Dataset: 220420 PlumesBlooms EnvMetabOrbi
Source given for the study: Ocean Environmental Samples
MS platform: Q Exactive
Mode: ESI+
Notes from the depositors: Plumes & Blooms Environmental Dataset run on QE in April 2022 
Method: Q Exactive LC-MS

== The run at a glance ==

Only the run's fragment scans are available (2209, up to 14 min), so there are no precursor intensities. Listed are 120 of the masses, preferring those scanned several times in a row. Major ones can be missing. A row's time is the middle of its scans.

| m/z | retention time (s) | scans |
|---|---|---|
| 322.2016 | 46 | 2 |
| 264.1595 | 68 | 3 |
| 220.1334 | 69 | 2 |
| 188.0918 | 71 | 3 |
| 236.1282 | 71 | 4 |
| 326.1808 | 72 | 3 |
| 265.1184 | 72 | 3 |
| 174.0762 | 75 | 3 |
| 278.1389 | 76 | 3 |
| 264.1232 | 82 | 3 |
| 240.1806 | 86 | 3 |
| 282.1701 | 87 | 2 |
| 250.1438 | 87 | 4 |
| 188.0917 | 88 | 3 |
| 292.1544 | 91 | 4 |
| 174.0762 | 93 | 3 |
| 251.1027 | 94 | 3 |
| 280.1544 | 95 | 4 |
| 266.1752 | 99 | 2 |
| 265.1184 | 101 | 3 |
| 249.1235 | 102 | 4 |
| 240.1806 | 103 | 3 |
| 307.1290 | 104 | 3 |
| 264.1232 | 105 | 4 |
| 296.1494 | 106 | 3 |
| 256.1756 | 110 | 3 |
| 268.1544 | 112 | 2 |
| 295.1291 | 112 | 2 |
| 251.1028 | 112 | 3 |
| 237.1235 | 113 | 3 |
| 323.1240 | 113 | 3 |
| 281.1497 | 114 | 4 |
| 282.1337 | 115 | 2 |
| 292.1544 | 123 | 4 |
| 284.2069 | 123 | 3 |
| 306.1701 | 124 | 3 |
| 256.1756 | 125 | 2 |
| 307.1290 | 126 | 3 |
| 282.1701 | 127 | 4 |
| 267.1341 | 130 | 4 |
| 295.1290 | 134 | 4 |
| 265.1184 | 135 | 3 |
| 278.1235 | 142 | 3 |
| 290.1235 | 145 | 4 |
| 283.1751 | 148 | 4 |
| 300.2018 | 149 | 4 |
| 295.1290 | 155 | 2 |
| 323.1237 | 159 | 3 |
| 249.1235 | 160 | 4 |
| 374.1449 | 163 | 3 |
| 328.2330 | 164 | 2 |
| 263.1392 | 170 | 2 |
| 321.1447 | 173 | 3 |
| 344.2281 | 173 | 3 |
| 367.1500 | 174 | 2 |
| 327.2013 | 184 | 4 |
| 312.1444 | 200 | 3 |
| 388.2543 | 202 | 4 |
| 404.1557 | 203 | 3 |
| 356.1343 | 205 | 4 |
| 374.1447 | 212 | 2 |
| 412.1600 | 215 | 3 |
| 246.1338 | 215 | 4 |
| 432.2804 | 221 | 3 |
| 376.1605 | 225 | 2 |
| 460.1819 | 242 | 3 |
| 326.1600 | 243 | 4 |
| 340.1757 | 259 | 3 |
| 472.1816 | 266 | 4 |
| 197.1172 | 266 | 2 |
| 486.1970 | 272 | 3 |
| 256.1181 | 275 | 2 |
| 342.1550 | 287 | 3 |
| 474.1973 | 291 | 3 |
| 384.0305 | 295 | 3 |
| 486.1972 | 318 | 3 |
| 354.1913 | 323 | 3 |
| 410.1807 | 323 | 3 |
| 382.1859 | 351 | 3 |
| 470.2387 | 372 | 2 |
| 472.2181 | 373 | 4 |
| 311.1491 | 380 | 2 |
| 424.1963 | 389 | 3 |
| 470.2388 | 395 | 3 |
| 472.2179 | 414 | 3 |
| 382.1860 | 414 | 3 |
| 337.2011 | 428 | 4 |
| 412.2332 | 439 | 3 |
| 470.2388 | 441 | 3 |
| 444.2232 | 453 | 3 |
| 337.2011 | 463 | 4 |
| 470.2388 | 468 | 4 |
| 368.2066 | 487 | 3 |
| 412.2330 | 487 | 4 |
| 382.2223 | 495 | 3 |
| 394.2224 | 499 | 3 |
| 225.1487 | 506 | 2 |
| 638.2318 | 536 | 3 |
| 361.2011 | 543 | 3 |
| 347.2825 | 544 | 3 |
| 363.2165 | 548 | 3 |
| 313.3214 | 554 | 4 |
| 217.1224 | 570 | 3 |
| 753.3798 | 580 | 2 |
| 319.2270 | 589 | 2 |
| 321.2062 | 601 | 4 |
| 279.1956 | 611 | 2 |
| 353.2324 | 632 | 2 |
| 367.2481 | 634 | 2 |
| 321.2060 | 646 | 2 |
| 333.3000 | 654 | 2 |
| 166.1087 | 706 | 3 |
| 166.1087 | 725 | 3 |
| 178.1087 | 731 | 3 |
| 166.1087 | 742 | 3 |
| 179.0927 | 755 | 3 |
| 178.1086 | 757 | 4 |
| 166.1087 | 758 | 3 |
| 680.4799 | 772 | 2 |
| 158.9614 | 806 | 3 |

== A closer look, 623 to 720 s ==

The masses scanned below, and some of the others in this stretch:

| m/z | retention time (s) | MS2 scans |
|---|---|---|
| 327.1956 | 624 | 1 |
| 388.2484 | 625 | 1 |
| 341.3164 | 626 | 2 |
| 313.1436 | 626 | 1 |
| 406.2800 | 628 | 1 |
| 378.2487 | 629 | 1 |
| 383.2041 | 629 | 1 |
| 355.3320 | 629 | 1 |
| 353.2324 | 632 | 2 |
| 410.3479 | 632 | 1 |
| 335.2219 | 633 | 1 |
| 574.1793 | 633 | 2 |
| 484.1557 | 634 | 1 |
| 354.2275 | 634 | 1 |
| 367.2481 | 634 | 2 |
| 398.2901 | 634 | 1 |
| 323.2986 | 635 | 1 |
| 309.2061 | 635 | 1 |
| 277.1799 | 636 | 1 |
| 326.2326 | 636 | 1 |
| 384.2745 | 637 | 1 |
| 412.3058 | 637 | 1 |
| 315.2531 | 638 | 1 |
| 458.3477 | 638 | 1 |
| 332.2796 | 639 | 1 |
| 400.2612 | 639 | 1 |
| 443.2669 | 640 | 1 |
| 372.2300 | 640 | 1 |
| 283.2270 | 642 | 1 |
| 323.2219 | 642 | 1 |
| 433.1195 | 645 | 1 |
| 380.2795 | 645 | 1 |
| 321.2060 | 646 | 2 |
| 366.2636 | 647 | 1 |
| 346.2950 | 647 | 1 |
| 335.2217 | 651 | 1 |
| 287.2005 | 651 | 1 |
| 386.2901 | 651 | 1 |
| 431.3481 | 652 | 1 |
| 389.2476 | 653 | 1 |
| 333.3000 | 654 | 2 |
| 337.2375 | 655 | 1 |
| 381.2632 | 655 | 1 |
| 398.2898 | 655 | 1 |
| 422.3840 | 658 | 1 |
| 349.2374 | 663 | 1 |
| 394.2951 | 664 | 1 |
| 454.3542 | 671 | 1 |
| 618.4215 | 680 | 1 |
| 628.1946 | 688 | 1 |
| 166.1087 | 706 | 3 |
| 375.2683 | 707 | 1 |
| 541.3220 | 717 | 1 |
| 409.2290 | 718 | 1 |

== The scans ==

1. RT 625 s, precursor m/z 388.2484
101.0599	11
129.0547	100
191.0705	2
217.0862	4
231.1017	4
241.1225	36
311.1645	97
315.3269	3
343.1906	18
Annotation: Best ion formula, uncertain: C23H34NO4+.
Fragment ions: 101.0599 = C5H9O2+; 129.0547 = C6H9O3+; 231.1017 = C14H15O3+; 241.1225 = C16H17O2+; 311.1645 = C20H23O3+; 343.1906 = C21H27O4+ loss of C2H7N

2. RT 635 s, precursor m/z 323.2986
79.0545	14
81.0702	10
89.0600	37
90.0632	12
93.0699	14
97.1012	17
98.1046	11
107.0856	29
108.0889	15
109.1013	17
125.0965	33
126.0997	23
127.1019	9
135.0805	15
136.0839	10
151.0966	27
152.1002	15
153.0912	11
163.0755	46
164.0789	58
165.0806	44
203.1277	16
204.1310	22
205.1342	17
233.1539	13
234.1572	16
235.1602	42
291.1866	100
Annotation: Small ions: 109.1013 C8H13+, 107.0856 C8H11+, 97.1012 C7H13+, 93.0699 C7H9+, 89.0600 C4H9O2+, 81.0702 C6H9+, 79.0545 C6H7+. Commonly read as 89.0600 (polyethylene glycol unit), though other structures fit. Formula: undetermined. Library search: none.

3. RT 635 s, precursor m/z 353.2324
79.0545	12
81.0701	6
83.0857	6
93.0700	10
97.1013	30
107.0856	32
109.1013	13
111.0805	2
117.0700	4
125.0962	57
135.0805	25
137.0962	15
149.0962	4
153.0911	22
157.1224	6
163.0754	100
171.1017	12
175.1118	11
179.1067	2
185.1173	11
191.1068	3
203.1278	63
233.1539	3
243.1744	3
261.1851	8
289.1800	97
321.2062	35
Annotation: The ion is C20H33O5+. Likely class: Fatty Acyls.
Fragment ions: 79.0545 = C6H7+; 81.0701 = C6H9+; 83.0857 = C6H11+; 93.0700 = C7H9+; 97.1013 = C7H13+; 107.0856 = C8H11+; 109.1013 = C8H13+; 125.0962 = C8H13O+; 135.0805 = C9H11O+; 137.0962 = C9H13O+; 149.0962 = C10H13O+; 153.0911 = C9H13O2+; 157.1224 = C9H17O2+; 163.0754 = C10H11O2+; 171.1017 = C9H15O3+; 175.1118 = C12H15O+; 185.1173 = C10H17O3+; 203.1278 = C10H19O4+; 261.1851 = C17H25O2+ loss of C3H8O3; 289.1800 = C18H25O3+; 321.2062 = C19H29O4+ loss of CH4O

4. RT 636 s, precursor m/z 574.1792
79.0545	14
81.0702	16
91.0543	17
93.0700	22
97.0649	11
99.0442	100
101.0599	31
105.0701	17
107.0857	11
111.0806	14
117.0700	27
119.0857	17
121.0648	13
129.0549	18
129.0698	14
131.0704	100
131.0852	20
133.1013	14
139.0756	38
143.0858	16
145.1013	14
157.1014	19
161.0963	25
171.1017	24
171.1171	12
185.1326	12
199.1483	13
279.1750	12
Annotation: Small ions: 171.1171 C13H15+, 171.1017 C9H15O3+, 157.1014 C12H13+, 145.1013 C11H13+, 143.0858 C11H11+, 139.0756 C8H11O2+, 133.1013 C10H13+, 131.0852 C10H11+, 131.0704 C6H11O3+, 129.0698 C10H9+, 129.0549 C6H9O3+, 121.0648 C8H9O+, 119.0857 C9H11+, 117.0700 C9H9+, 111.0806 C7H11O+, 107.0857 C8H11+, 105.0701 C8H9+, 101.0599 C5H9O2+, 99.0442 C5H7O2+, 97.0649 C6H9O+, 93.0700 C7H9+, 91.0543 C7H7+, 81.0702 C6H9+, 79.0545 C6H7+. Commonly read as 91.0543 (benzyl or tropylium), though other structures fit. Formula: undetermined. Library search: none.

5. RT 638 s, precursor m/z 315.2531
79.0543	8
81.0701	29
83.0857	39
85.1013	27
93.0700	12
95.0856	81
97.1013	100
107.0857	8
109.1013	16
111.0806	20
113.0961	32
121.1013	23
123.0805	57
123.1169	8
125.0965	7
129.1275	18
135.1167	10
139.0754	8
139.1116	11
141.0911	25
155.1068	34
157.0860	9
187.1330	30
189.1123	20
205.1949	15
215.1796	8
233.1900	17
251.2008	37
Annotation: Ion C18H35O4+, likely [M+H]+ of C18H34O4; structure open.
Fragment ions: 79.0543 = C6H7+; 81.0701 = C6H9+; 83.0857 = C6H11+; 85.1013 = C6H13+; 93.0700 = C7H9+; 95.0856 = C7H11+; 97.1013 = C7H13+; 107.0857 = C8H11+; 109.1013 = C8H13+; 111.0806 = C7H11O+; 113.0961 = C7H13O+; 121.1013 = C9H13+; 123.0805 = C8H11O+; 123.1169 = C9H15+; 125.0965 = C8H13O+; 129.1275 = C8H17O+; 135.1167 = C10H15+; 139.0754 = C8H11O2+; 139.1116 = C9H15O+; 141.0911 = C8H13O2+; 155.1068 = C9H15O2+; 157.0860 = C8H13O3+; 187.1330 = C10H19O3+; 189.1123 = C9H17O4+; 205.1949 = C15H25+; 215.1796 = C16H23+; 233.1900 = C16H25O+; 251.2008 = C16H27O2+

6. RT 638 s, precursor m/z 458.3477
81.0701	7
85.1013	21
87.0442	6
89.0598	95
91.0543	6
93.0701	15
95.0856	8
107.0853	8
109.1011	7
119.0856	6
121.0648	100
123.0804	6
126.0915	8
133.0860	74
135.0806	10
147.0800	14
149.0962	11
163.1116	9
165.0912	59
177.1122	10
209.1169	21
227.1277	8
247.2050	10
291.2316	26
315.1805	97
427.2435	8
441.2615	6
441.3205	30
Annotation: The ion is C25H48NO6+. Likely class: Benzene and substituted derivatives.
Fragment ions: 81.0701 = C6H9+; 85.1013 = C6H13+; 87.0442 = C4H7O2+; 91.0543 = C7H7+; 93.0701 = C7H9+; 95.0856 = C7H11+; 107.0853 = C8H11+; 109.1011 = C8H13+; 119.0856 = C9H11+; 121.0648 = C8H9O+; 123.0804 = C8H11O+; 135.0806 = C9H11O+; 147.0800 = C10H11O+; 149.0962 = C10H13O+; 163.1116 = C11H15O+; 165.0912 = C10H13O2+; 209.1169 = C12H17O3+; 227.1277 = C12H19O4+; 247.2050 = C17H27O+; 315.1805 = C16H27O6+; 441.3205 = C25H45O6+ loss of NH3

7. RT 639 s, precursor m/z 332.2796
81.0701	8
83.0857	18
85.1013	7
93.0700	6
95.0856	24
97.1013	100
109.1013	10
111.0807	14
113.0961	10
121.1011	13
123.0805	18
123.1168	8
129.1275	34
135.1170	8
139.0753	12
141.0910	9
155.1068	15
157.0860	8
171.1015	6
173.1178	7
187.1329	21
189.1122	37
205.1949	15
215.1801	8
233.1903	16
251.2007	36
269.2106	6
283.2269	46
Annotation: Appears at about the same time as scan 5, and together they fit one molecule, C18H34O4, as [M+H]+ there and [M+NH4]+ here. That would make the ion C18H38NO4+.
Fragment ions: 81.0701 = C6H9+; 83.0857 = C6H11+; 85.1013 = C6H13+; 93.0700 = C7H9+; 95.0856 = C7H11+; 97.1013 = C7H13+; 109.1013 = C8H13+; 111.0807 = C7H11O+; 113.0961 = C7H13O+; 121.1011 = C9H13+; 123.0805 = C8H11O+; 123.1168 = C9H15+; 129.1275 = C8H17O+; 135.1170 = C10H15+; 139.0753 = C8H11O2+; 141.0910 = C8H13O2+; 155.1068 = C9H15O2+; 157.0860 = C8H13O3+; 171.1015 = C9H15O3+; 173.1178 = C9H17O3+; 187.1329 = C10H19O3+; 189.1122 = C9H17O4+; 205.1949 = C15H25+; 215.1801 = C16H23+; 233.1903 = C16H25O+; 251.2007 = C16H27O2+; 269.2106 = C16H29O3+; 283.2269 = C17H31O3+

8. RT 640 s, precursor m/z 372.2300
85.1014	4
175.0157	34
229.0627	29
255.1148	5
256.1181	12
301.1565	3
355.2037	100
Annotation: The ion is C19H35NO4P+. This ion alone may not settle the call.
Fragment ions: 85.1014 = C6H13+; 175.0157 = C6H8O4P+; 229.0627 = C10H14O4P+; 255.1148 = C13H20O3P+; 355.2037 = C19H32O4P+ loss of NH3

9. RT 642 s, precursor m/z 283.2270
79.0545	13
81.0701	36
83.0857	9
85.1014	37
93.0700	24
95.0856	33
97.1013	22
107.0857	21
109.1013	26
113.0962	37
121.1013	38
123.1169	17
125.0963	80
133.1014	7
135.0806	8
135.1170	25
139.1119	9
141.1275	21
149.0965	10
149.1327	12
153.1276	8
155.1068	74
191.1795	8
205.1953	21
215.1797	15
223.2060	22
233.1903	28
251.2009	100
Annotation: The ion is C17H31O3+. Likely class: Fatty Acyls.
Fragment ions: 79.0545 = C6H7+; 81.0701 = C6H9+; 83.0857 = C6H11+; 85.1014 = C6H13+; 93.0700 = C7H9+; 95.0856 = C7H11+; 97.1013 = C7H13+; 107.0857 = C8H11+; 109.1013 = C8H13+; 113.0962 = C7H13O+; 121.1013 = C9H13+; 123.1169 = C9H15+; 125.0963 = C8H13O+; 133.1014 = C10H13+; 135.0806 = C9H11O+; 135.1170 = C10H15+; 139.1119 = C9H15O+; 141.1275 = C9H17O+; 149.0965 = C10H13O+; 149.1327 = C11H17+; 153.1276 = C10H17O+; 155.1068 = C9H15O2+; 191.1795 = C14H23+ loss of C3H8O3; 205.1953 = C15H25+ loss of C2H6O3; 215.1797 = C16H23+; 223.2060 = C15H27O+ loss of C2H4O2; 233.1903 = C16H25O+; 251.2009 = C16H27O2+ loss of CH4O

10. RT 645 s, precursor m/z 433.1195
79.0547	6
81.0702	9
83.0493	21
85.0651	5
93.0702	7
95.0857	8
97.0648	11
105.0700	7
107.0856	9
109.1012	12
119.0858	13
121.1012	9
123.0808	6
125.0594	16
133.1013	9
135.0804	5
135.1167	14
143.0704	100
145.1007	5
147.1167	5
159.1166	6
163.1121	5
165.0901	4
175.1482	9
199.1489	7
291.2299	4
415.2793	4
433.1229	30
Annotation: Ranked ion formulas (unconfirmed): C14H25O15+ 0.68. Top candidate: [M+H]+ of C14H24O15. Assuming C14H25O15+: fragment formulas: 165.0901 C10H13O2+, 163.1121 C11H15O+, 147.1167 C11H15+, 145.1007 C11H13+, 143.0704 C7H11O3+, 135.1167 C10H15+, 135.0804 C9H11O+, 133.1013 C10H13+, 125.0594 C7H9O2+, 123.0808 C8H11O+, 121.1012 C9H13+, 119.0858 C9H11+, 109.1012 C8H13+, 107.0856 C8H11+, 105.0700 C8H9+, 97.0648 C6H9O+, 95.0857 C7H11+, 93.0702 C7H9+, 85.0651 C5H9O+, 83.0493 C5H7O+, 81.0702 C6H9+, 79.0547 C6H7+. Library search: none.

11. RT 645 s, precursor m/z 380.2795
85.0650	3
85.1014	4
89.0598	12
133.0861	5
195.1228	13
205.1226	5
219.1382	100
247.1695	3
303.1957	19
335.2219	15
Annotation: The ion is C22H38NO4+.
Fragment ions: 85.1014 = C6H13+; 205.1226 = C13H17O2+; 219.1382 = C14H19O2+; 303.1957 = C19H27O3+; 335.2219 = C20H31O4+ loss of C2H7N

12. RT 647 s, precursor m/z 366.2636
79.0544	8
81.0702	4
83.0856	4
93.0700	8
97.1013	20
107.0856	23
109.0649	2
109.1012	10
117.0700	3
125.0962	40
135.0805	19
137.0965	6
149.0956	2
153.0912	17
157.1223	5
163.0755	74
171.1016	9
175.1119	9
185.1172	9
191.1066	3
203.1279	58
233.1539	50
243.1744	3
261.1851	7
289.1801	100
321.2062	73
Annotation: The ion is C21H36NO4+.
Fragment ions: 79.0544 = C6H7+; 81.0702 = C6H9+; 83.0856 = C6H11+; 93.0700 = C7H9+; 97.1013 = C7H13+; 107.0856 = C8H11+; 109.1012 = C8H13+; 125.0962 = C8H13O+; 135.0805 = C9H11O+; 137.0965 = C9H13O+; 153.0912 = C9H13O2+; 157.1223 = C9H17O2+; 163.0755 = C10H11O2+; 171.1016 = C9H15O3+; 175.1119 = C12H15O+; 185.1172 = C10H17O3+; 203.1279 = C10H19O4+; 233.1539 = C15H21O2+; 261.1851 = C17H25O2+; 289.1801 = C18H25O3+; 321.2062 = C19H29O4+ loss of C2H7N

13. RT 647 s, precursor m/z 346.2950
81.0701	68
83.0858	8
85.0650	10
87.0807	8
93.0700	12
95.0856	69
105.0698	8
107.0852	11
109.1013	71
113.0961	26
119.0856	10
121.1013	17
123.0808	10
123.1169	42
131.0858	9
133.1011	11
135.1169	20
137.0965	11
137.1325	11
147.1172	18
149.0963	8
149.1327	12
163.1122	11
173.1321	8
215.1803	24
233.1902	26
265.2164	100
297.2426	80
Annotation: Ion C19H40NO4+, likely [M+NH4]+ of C19H36O4; structure open.
Fragment ions: 81.0701 = C6H9+; 83.0858 = C6H11+; 85.0650 = C5H9O+; 87.0807 = C5H11O+; 93.0700 = C7H9+; 95.0856 = C7H11+; 105.0698 = C8H9+; 107.0852 = C8H11+; 109.1013 = C8H13+; 113.0961 = C7H13O+; 119.0856 = C9H11+; 121.1013 = C9H13+; 123.0808 = C8H11O+; 123.1169 = C9H15+; 131.0858 = C10H11+; 133.1011 = C10H13+; 135.1169 = C10H15+; 137.0965 = C9H13O+; 137.1325 = C10H17+; 147.1172 = C11H15+; 149.0963 = C10H13O+; 149.1327 = C11H17+; 163.1122 = C11H15O+; 173.1321 = C13H17+; 215.1803 = C16H23+; 233.1902 = C16H25O+; 265.2164 = C17H29O2+; 297.2426 = C18H33O3+

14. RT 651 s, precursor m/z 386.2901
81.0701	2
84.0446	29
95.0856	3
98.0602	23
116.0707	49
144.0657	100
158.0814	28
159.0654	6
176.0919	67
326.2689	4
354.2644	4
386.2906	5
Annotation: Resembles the [M+H]+ spectrum of aminoadipic-acid-C14:0 (CCCCCCCCCCCCCC(=O)NC(CCCC(=O)O)C(=O)O, m/z 372.2744); the precursor differs by +CH2. 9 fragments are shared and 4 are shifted. Formula C21H39NO5, [M+H]+. Most simply one more CH2 (methylated form or homolog), position undetermined.
Fragment ions: 81.0701 = C6H9+; 84.0446 = C4H6NO+; 95.0856 = C7H11+; 98.0602 = C5H8NO+; 116.0707 = C5H10NO2+; 144.0657 = C6H10NO3+; 158.0814 = C7H12NO3+; 159.0654 = C7H11O4+; 176.0919 = C7H14NO4+; 326.2689 = C19H36NO3+ loss of C2H4O2; 354.2644 = C20H36NO4+ loss of CH4O; 386.2906 = C21H40NO5+ precursor

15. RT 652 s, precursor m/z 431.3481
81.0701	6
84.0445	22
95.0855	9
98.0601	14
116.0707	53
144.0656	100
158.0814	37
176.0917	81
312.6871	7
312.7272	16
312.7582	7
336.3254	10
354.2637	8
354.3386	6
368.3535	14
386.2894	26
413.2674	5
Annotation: Ion C23H47N2O5+, likely [M+NH4]+ of C23H43NO5; structure open.
Fragment ions: 81.0701 = C6H9+; 84.0445 = C4H6NO+; 95.0855 = C7H11+; 98.0601 = C5H8NO+; 116.0707 = C5H10NO2+; 144.0656 = C6H10NO3+; 158.0814 = C7H12NO3+; 176.0917 = C7H14NO4+; 336.3254 = C22H42NO+ loss of CH5NO4; 354.2637 = C20H36NO4+; 386.2894 = C21H40NO5+ loss of C2H7N

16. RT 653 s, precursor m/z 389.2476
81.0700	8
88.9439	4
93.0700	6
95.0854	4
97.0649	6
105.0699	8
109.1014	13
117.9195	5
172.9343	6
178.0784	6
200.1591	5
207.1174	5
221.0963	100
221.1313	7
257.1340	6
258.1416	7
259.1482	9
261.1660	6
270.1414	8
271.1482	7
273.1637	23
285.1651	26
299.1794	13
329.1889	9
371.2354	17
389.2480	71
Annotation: Best ion formula, uncertain: C27H33O2+.
Fragment ions: 81.0700 = C6H9+; 93.0700 = C7H9+; 95.0854 = C7H11+; 97.0649 = C6H9O+; 105.0699 = C8H9+; 109.1014 = C8H13+; 207.1174 = C16H15+; 221.0963 = C16H13O+; 259.1482 = C20H19+; 271.1482 = C21H19+; 273.1637 = C21H21+; 299.1794 = C23H23+ loss of C4H10O2; 389.2480 = C27H33O2+ precursor

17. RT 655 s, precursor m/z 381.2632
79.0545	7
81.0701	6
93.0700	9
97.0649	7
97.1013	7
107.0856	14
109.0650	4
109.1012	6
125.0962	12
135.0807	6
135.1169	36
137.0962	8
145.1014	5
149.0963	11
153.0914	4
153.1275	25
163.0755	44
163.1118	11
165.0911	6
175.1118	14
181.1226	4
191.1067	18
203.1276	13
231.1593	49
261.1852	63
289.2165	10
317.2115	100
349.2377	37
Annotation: Ion C22H37O5+, likely [M+H]+ of C22H36O5; structure open.
Fragment ions: 79.0545 = C6H7+; 81.0701 = C6H9+; 93.0700 = C7H9+; 97.0649 = C6H9O+; 97.1013 = C7H13+; 107.0856 = C8H11+; 109.0650 = C7H9O+; 109.1012 = C8H13+; 125.0962 = C8H13O+; 135.0807 = C9H11O+; 135.1169 = C10H15+; 137.0962 = C9H13O+; 145.1014 = C11H13+; 149.0963 = C10H13O+; 153.0914 = C9H13O2+; 153.1275 = C10H17O+; 163.0755 = C10H11O2+; 163.1118 = C11H15O+; 165.0911 = C10H13O2+; 175.1118 = C12H15O+; 181.1226 = C11H17O2+; 191.1067 = C12H15O2+; 203.1276 = C10H19O4+; 231.1593 = C12H23O4+; 261.1852 = C17H25O2+; 289.2165 = C19H29O2+ loss of C3H8O3; 317.2115 = C20H29O3+; 349.2377 = C21H33O4+ loss of CH4O

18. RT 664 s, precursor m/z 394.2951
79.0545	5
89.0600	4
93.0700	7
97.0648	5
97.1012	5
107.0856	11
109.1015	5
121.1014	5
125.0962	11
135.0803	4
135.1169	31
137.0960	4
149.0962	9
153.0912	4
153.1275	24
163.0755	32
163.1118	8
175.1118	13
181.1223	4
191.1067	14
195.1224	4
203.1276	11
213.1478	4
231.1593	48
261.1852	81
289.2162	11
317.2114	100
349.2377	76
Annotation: The ion is C23H40NO4+.
Fragment ions: 79.0545 = C6H7+; 93.0700 = C7H9+; 97.0648 = C6H9O+; 97.1012 = C7H13+; 107.0856 = C8H11+; 109.1015 = C8H13+; 121.1014 = C9H13+; 125.0962 = C8H13O+; 135.1169 = C10H15+; 149.0962 = C10H13O+; 153.1275 = C10H17O+; 163.0755 = C10H11O2+; 163.1118 = C11H15O+; 175.1118 = C12H15O+; 191.1067 = C12H15O2+; 203.1276 = C10H19O4+; 213.1478 = C12H21O3+; 231.1593 = C12H23O4+; 261.1852 = C17H25O2+; 289.2162 = C19H29O2+; 317.2114 = C20H29O3+; 349.2377 = C21H33O4+ loss of C2H7N

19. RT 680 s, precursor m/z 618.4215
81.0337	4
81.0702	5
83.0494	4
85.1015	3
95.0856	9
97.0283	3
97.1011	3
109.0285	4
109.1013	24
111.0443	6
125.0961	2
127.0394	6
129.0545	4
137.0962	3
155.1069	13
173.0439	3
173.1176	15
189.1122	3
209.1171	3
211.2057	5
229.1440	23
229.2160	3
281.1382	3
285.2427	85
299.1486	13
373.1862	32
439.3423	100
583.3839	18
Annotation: Ion C32H60NO10+, likely [M+NH4]+ of C32H56O10; structure open.
Fragment ions: 81.0337 = C5H5O+; 81.0702 = C6H9+; 95.0856 = C7H11+; 109.1013 = C8H13+; 111.0443 = C6H7O2+; 127.0394 = C6H7O3+; 129.0545 = C6H9O3+; 155.1069 = C9H15O2+; 173.1176 = C9H17O3+; 211.2057 = C14H27O+; 229.1440 = C12H21O4+; 285.2427 = C17H33O3+; 299.1486 = C15H23O6+; 373.1862 = C18H29O8+; 439.3423 = C26H47O5+; 583.3839 = C32H55O9+ loss of H2O + NH3

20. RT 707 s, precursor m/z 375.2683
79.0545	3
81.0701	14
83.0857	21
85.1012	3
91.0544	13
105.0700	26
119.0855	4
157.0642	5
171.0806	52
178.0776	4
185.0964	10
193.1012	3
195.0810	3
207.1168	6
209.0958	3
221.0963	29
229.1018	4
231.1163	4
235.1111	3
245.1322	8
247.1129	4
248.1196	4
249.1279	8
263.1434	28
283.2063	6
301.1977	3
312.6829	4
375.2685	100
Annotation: Best ion formula, uncertain: C27H35O+.
Fragment ions: 79.0545 = C6H7+; 81.0701 = C6H9+; 83.0857 = C6H11+; 85.1012 = C6H13+; 91.0544 = C7H7+; 105.0700 = C8H9+; 119.0855 = C9H11+; 157.0642 = C11H9O+; 171.0806 = C12H11O+; 185.0964 = C13H13O+; 193.1012 = C15H13+; 195.0810 = C14H11O+; 207.1168 = C16H15+; 209.0958 = C15H13O+; 221.0963 = C16H13O+; 231.1163 = C18H15+; 235.1111 = C17H15O+; 245.1322 = C19H17+; 247.1129 = C18H15O+; 249.1279 = C18H17O+; 263.1434 = C19H19O+; 283.2063 = C20H27O+ loss of C7H8; 375.2685 = C27H35O+ precursor

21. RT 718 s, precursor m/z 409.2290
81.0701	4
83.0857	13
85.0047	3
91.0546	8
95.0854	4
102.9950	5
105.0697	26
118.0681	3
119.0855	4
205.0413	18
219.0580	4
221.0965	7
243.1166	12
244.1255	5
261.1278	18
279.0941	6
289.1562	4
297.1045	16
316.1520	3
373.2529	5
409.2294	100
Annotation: Neutral losses: HCl to 373.2529. Small ions: 119.0855 C9H11+, 105.0697 C8H9+, 95.0854 C7H11+, 91.0546 C7H7+, 83.0857 C6H11+, 81.0701 C6H9+. Commonly read as 91.0546 (benzyl or tropylium), though other structures fit. Ranked ion formulas (unconfirmed): C27H34ClO+ 0.40. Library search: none.

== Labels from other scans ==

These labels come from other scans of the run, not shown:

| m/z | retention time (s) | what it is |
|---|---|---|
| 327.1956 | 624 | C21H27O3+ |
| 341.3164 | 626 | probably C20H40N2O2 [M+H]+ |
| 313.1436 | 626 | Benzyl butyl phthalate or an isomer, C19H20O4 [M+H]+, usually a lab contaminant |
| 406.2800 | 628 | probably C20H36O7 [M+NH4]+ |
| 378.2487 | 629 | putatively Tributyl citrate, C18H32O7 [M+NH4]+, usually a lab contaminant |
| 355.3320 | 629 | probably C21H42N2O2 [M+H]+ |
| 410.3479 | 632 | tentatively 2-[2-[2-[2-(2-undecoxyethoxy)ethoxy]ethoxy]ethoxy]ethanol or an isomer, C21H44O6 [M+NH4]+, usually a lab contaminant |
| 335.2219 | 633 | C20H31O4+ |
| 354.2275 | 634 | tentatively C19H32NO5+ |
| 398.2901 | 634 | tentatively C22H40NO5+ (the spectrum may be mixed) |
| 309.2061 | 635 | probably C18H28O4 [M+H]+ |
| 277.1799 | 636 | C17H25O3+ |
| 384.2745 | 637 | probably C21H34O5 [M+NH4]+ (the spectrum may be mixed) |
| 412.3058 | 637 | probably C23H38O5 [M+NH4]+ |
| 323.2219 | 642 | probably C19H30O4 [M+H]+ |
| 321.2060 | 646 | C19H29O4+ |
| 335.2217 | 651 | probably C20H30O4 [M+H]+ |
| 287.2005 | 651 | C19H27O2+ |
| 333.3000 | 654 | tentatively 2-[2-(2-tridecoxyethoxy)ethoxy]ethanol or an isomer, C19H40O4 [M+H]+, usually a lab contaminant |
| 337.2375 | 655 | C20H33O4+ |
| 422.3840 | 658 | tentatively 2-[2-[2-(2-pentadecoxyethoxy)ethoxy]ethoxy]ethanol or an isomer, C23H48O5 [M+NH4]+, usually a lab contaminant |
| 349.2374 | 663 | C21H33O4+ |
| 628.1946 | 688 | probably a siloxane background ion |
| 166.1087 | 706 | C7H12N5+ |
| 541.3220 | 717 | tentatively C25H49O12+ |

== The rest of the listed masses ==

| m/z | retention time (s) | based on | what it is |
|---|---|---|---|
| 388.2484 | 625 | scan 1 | tentatively C23H34NO4+ |
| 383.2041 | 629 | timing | probably [M+Na]+ of the molecule that gives 378.2487 (putatively Tributyl citrate), usually a lab contaminant |
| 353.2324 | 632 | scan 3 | C20H33O5+ |
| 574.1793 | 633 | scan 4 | unknown |
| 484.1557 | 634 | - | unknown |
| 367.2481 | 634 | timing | probably [M+H]+ of the molecule that gives 384.2745 (C21H34O5) |
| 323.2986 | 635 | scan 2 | unknown |
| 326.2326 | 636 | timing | probably [M+NH4]+ of the molecule that gives 309.2061 (C18H28O4) |
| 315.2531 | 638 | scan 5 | probably C18H34O4 [M+H]+ |
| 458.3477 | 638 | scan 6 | C25H48NO6+ |
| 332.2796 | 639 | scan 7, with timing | probably [M+NH4]+ of the molecule that gives 315.2531 (C18H34O4) |
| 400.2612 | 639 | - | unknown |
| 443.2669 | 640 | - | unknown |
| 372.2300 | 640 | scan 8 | probably C19H35NO4P+ |
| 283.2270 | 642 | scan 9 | C17H31O3+ |
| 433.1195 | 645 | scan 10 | unknown |
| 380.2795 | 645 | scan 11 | C22H38NO4+ |
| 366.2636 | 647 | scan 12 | C21H36NO4+ |
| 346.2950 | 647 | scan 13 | probably C19H36O4 [M+NH4]+ |
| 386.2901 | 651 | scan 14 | probably C21H39NO5 [M+H]+ |
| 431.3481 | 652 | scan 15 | probably C23H43NO5 [M+NH4]+ |
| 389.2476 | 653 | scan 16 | tentatively C27H33O2+ |
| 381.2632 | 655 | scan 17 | probably C22H36O5 [M+H]+ |
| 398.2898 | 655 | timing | probably [M+NH4]+ of the molecule that gives 381.2632 (C22H36O5) |
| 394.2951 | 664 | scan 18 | C23H40NO4+ |
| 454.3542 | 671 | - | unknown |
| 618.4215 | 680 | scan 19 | probably C32H56O10 [M+NH4]+ |
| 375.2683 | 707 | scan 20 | tentatively C27H35O+ |
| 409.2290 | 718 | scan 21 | unknown |

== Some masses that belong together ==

- At 629 s, 2 masses probably come from one molecule, putatively Tributyl citrate (C18H32O7), usually a lab contaminant: 378.2487 [M+NH4]+ and 383.2041 [M+Na]+.
- At 635 s, 2 masses probably come from one molecule, C18H28O4: 309.2061 [M+H]+ and 326.2326 [M+NH4]+.
- At 637 s, 2 masses probably come from one molecule, C21H34O5: 384.2745 [M+NH4]+ and 367.2481 [M+H]+.
- At 638 s, 2 masses probably come from one molecule, C18H34O4: 315.2531 [M+H]+ and 332.2796 [M+NH4]+.
- At 655 s, 2 masses probably come from one molecule, C22H36O5: 381.2632 [M+H]+ and 398.2898 [M+NH4]+.